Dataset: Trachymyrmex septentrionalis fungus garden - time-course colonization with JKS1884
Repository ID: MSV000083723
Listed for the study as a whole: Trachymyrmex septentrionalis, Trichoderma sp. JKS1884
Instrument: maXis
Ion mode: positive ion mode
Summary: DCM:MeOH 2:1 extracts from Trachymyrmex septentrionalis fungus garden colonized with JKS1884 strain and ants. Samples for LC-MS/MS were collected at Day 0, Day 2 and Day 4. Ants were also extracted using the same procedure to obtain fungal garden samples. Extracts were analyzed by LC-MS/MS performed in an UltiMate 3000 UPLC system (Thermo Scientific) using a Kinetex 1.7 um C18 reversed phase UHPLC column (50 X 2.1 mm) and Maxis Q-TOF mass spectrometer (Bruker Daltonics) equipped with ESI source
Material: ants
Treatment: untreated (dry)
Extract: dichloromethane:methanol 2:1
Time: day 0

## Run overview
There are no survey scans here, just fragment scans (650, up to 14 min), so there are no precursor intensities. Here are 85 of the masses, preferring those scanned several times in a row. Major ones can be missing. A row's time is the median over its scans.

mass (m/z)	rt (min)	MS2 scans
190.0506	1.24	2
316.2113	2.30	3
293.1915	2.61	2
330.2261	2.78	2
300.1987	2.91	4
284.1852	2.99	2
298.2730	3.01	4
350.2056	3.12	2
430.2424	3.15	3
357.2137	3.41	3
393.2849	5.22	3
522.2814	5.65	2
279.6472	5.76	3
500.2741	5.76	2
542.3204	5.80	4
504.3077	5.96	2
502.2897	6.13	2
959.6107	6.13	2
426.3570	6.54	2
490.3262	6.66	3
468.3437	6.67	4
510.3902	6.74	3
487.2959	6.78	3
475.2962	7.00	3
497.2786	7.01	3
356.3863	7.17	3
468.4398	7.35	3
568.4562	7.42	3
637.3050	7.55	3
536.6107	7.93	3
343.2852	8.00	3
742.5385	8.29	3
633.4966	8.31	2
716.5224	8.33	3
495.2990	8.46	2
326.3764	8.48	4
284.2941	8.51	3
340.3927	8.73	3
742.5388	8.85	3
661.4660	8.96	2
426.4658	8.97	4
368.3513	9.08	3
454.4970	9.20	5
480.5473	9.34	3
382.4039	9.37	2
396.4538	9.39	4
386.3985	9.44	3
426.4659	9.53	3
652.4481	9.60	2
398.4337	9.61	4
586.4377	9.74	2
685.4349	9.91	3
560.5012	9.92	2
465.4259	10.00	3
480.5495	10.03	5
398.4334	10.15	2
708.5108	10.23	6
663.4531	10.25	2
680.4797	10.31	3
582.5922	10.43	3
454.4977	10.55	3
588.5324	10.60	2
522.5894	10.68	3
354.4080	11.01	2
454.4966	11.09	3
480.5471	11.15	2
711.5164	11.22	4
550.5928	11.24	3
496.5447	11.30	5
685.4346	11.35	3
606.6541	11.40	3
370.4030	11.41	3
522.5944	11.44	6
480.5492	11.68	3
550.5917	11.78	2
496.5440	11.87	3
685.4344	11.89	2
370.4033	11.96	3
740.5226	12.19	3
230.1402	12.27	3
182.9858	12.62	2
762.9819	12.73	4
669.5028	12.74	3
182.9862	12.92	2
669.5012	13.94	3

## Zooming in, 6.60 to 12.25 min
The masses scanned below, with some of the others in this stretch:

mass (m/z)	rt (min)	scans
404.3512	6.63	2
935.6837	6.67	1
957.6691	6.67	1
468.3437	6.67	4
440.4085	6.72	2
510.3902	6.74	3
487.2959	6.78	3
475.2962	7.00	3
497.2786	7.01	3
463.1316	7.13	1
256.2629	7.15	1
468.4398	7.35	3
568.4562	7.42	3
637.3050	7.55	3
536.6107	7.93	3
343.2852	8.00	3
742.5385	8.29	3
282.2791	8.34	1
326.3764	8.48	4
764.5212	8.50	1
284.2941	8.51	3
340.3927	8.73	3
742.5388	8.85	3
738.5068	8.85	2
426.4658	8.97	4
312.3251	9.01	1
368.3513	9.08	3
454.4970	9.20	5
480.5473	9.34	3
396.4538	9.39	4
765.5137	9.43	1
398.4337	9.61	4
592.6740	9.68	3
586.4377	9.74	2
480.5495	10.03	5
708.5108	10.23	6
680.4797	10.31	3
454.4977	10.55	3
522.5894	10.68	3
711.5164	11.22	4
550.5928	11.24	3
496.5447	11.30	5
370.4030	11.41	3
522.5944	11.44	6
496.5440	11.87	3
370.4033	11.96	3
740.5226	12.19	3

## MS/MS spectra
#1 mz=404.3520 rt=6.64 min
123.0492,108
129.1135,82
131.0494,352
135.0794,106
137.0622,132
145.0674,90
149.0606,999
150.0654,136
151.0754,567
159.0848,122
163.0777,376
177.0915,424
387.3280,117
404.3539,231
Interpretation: Neutral losses: NH3 to 387.3280. Tentative formulas, best first: C26H46NO2+ 0.74. If right, neutral C26H45NO2, [M+H]+. Assuming C26H46NO2+: assigned product ions: 387.3280 C26H43O2+, 177.0915 C11H13O2+, 151.0754 C9H11O2+, 149.0606 C9H9O2+, 131.0494 C9H7O+. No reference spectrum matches.

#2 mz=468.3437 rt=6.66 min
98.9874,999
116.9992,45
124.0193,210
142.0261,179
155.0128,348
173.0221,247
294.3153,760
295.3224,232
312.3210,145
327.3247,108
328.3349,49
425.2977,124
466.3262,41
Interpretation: Likely the lipid LPE O-18:0 (C23H50NO6P, [M+H]+). Estimated probability 0.88.
Fragment ions: m/z 142.0261 C2H9NO4P+ | m/z 173.0221 C3H10O6P+ | m/z 294.3153 C20H40N+

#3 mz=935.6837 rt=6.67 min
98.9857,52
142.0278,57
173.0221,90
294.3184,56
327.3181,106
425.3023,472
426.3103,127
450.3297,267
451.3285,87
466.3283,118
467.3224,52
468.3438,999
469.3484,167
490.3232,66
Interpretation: Comes out with scan 2, and the two masses fit one molecule, C23H50NO6P, as [M+H]+ there and [2M+H]+ here. That would make the ion C46H101N2O12P2+.
Fragment ions: m/z 98.9857 H4O4P+ | m/z 142.0278 C2H9NO4P+ | m/z 173.0221 C3H10O6P+ | m/z 294.3184 C20H40N+ | m/z 426.3103 C20H44NO8+

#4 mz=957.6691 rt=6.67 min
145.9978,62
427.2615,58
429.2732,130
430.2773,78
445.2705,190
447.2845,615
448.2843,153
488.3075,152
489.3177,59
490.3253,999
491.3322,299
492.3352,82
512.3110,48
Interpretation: Elutes with scan 2, and the two masses fit one molecule, C23H50NO6P, as [M+H]+ there and [2M+Na]+ here. The ion is then C46H100N2NaO12P2+.

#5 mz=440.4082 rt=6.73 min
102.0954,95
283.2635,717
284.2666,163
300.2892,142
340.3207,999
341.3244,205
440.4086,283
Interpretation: Ion C27H54NO3+, likely [M+H]+ of C27H53NO3; structure open. Estimated probability 0.97.
Fragment ions: m/z 283.2635 C18H35O2+ | m/z 340.3207 C21H42NO2+ | m/z 440.4086 C27H54NO3+ (precursor)
Structure candidates for C27H53NO3 [M+H]+, most likely first: 21% CCCCCCCCCCCCCCCC(=O)OCCN1C(C)(C)CC(O)CC1(C)C (in silico) | 79% something else

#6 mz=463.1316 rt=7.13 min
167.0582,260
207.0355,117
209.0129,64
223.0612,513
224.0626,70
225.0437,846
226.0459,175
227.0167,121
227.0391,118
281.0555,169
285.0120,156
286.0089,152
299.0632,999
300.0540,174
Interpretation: Reads as siloxane background ion. Estimated probability 0.68.

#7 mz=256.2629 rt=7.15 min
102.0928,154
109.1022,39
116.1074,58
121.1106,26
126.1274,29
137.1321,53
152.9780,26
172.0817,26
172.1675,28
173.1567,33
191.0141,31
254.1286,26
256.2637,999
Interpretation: Ion formula C16H34NO+; adduct and structure open. Estimated probability 0.97.
Fragment ions: m/z 102.0928 C5H12NO+ | m/z 109.1022 C8H13+ | m/z 116.1074 C6H14NO+ | m/z 126.1274 C8H16N+ | m/z 137.1321 C10H17+ | m/z 256.2637 C16H34NO+ (precursor)
Structure candidates for C16H33NO [M+H]+, most likely first: 11% N-undecylpentanamide, CCCCCCCCCCCNC(=O)CCCC | 9% N-(9-methyldecyl)pentanamide, CCCCC(=O)NCCCCCCCCC(C)C | 8% Palmitamide, CCCCCCCCCCCCCCCC(N)=O | 72% something else

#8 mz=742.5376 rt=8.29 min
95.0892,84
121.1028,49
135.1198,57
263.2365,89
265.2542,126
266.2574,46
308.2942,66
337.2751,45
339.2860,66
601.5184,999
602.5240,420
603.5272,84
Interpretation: PE 36:3, C41H76NO8P, [M+H]+; phosphatidylethanolamine by its class-specific fragments.
Fragment ions: m/z 121.1028 C9H13+ | m/z 263.2365 C18H31O+ | m/z 265.2542 C18H33O+ | m/z 337.2751 C21H37O3+ | m/z 601.5184 C39H69O4+

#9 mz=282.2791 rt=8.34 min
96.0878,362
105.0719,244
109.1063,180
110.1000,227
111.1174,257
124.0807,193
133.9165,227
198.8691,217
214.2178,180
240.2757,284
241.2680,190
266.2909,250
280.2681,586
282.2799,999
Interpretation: Best ion formula, uncertain: C18H36NO+. This scan alone may not settle the call. Some main peaks are unassigned, so the spectrum may be mixed.

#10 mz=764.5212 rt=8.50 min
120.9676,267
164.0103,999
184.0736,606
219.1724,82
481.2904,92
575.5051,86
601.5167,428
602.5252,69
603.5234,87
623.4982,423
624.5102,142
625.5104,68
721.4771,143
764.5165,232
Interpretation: Ion formula C41H76NNaO8P+; adduct and structure open. Estimated probability 0.98. Class: Glycerophospholipids.
Fragment ions: m/z 219.1724 C13H24NaO+ | m/z 481.2904 C21H47NaO8P+ | m/z 624.5102 C35H72NNaO4P+ | m/z 721.4771 C39H71NaO8P+ (loss of C2H5N) | m/z 764.5165 C41H76NNaO8P+ (precursor)

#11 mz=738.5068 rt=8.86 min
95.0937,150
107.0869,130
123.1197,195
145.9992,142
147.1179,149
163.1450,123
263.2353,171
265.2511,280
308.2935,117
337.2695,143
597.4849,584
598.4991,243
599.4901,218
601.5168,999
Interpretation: Ion formula C41H73NO8P+; adduct and structure open. Estimated probability 0.95.
Fragment ions: m/z 107.0869 C8H11+ | m/z 147.1179 C11H15+ | m/z 598.4991 C35H69NO4P+

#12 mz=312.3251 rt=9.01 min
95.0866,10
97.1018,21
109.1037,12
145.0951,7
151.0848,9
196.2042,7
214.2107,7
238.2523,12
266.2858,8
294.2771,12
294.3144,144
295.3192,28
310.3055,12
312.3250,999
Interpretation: Low-mass fragments fit 97.1018 C7H13+, 95.0866 C7H11+. No confident formula. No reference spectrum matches.

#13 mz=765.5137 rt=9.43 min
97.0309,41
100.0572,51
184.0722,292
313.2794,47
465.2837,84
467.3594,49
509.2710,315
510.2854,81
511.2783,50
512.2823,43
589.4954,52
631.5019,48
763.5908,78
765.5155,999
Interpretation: No confident formula. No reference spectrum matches.

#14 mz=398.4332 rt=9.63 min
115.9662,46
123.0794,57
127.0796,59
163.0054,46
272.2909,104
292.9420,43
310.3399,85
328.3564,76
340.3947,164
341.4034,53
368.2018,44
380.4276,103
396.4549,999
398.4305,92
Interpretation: Best ion formula, uncertain: C26H56NO+. This scan alone may not settle the call. Some main peaks are unassigned, so the spectrum may be mixed.

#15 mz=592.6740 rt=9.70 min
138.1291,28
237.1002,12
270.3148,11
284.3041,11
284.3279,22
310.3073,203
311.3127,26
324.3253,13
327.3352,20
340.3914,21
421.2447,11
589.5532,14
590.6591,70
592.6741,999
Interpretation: Best ion formula, uncertain: C41H86N+. This scan alone may not settle the call.

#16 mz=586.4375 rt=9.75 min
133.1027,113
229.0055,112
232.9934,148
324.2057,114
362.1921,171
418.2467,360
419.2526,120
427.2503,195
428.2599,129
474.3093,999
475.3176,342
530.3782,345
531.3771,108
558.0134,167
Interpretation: Best ion formula, uncertain: C36H61NO3P+. This scan alone may not settle the call.

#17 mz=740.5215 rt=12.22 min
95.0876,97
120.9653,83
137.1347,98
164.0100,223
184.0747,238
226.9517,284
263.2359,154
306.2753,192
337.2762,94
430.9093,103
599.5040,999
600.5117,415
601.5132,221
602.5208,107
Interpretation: Ion formula C41H75NO8P+; adduct and structure open. Estimated probability 1.00.
Fragment ions: m/z 184.0747 C5H15NO4P+ | m/z 337.2762 C21H37O3+ | m/z 599.5040 C39H67O4+ | m/z 600.5117 C35H71NO4P+

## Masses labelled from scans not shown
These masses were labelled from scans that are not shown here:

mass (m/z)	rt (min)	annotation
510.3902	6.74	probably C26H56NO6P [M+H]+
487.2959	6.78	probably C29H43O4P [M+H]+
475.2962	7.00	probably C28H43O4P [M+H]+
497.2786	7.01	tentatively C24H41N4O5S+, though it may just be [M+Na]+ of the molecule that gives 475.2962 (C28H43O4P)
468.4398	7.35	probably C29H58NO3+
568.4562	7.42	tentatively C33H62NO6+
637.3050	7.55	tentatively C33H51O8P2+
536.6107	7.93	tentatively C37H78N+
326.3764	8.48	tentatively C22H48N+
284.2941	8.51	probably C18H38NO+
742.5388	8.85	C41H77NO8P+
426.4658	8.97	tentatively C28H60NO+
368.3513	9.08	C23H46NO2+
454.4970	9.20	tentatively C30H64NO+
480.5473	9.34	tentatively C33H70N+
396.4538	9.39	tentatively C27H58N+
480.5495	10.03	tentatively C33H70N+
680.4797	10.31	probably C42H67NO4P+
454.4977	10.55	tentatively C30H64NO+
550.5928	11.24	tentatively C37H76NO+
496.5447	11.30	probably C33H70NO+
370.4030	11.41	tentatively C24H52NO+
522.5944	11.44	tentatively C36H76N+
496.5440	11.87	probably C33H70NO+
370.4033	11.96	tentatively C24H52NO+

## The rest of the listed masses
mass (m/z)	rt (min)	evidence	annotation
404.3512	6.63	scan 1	unassigned
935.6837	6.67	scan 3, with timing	probably [2M+H]+ of the molecule that gives 468.3437 (likely LPE O-18:0)
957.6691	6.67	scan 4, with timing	probably [2M+Na]+ of the molecule that gives 468.3437 (likely LPE O-18:0)
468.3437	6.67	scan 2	likely LPE O-18:0, C23H50NO6P [M+H]+
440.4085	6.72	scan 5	probably C27H53NO3 [M+H]+
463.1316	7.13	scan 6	probably a siloxane background ion
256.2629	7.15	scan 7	C16H34NO+
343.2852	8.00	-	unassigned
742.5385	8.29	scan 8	PE 36:3, C41H76NO8P [M+H]+
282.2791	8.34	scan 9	tentatively C18H36NO+ (the spectrum may be mixed)
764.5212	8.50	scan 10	C41H76NNaO8P+
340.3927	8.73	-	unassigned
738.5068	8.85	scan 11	C41H73NO8P+
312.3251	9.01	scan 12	unassigned
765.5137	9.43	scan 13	unassigned
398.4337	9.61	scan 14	tentatively C26H56NO+ (the spectrum may be mixed)
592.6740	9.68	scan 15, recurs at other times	tentatively C41H86N+ (perhaps background, or a peak's tail)
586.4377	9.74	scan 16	tentatively C36H61NO3P+
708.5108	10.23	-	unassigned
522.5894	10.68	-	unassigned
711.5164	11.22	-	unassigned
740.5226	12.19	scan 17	C41H75NO8P+

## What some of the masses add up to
- At 6.67 min, 3 masses probably come from one molecule, likely LPE O-18:0 (C23H50NO6P): 468.3437 [M+H]+, 935.6837 [2M+H]+ and 957.6691 [2M+Na]+.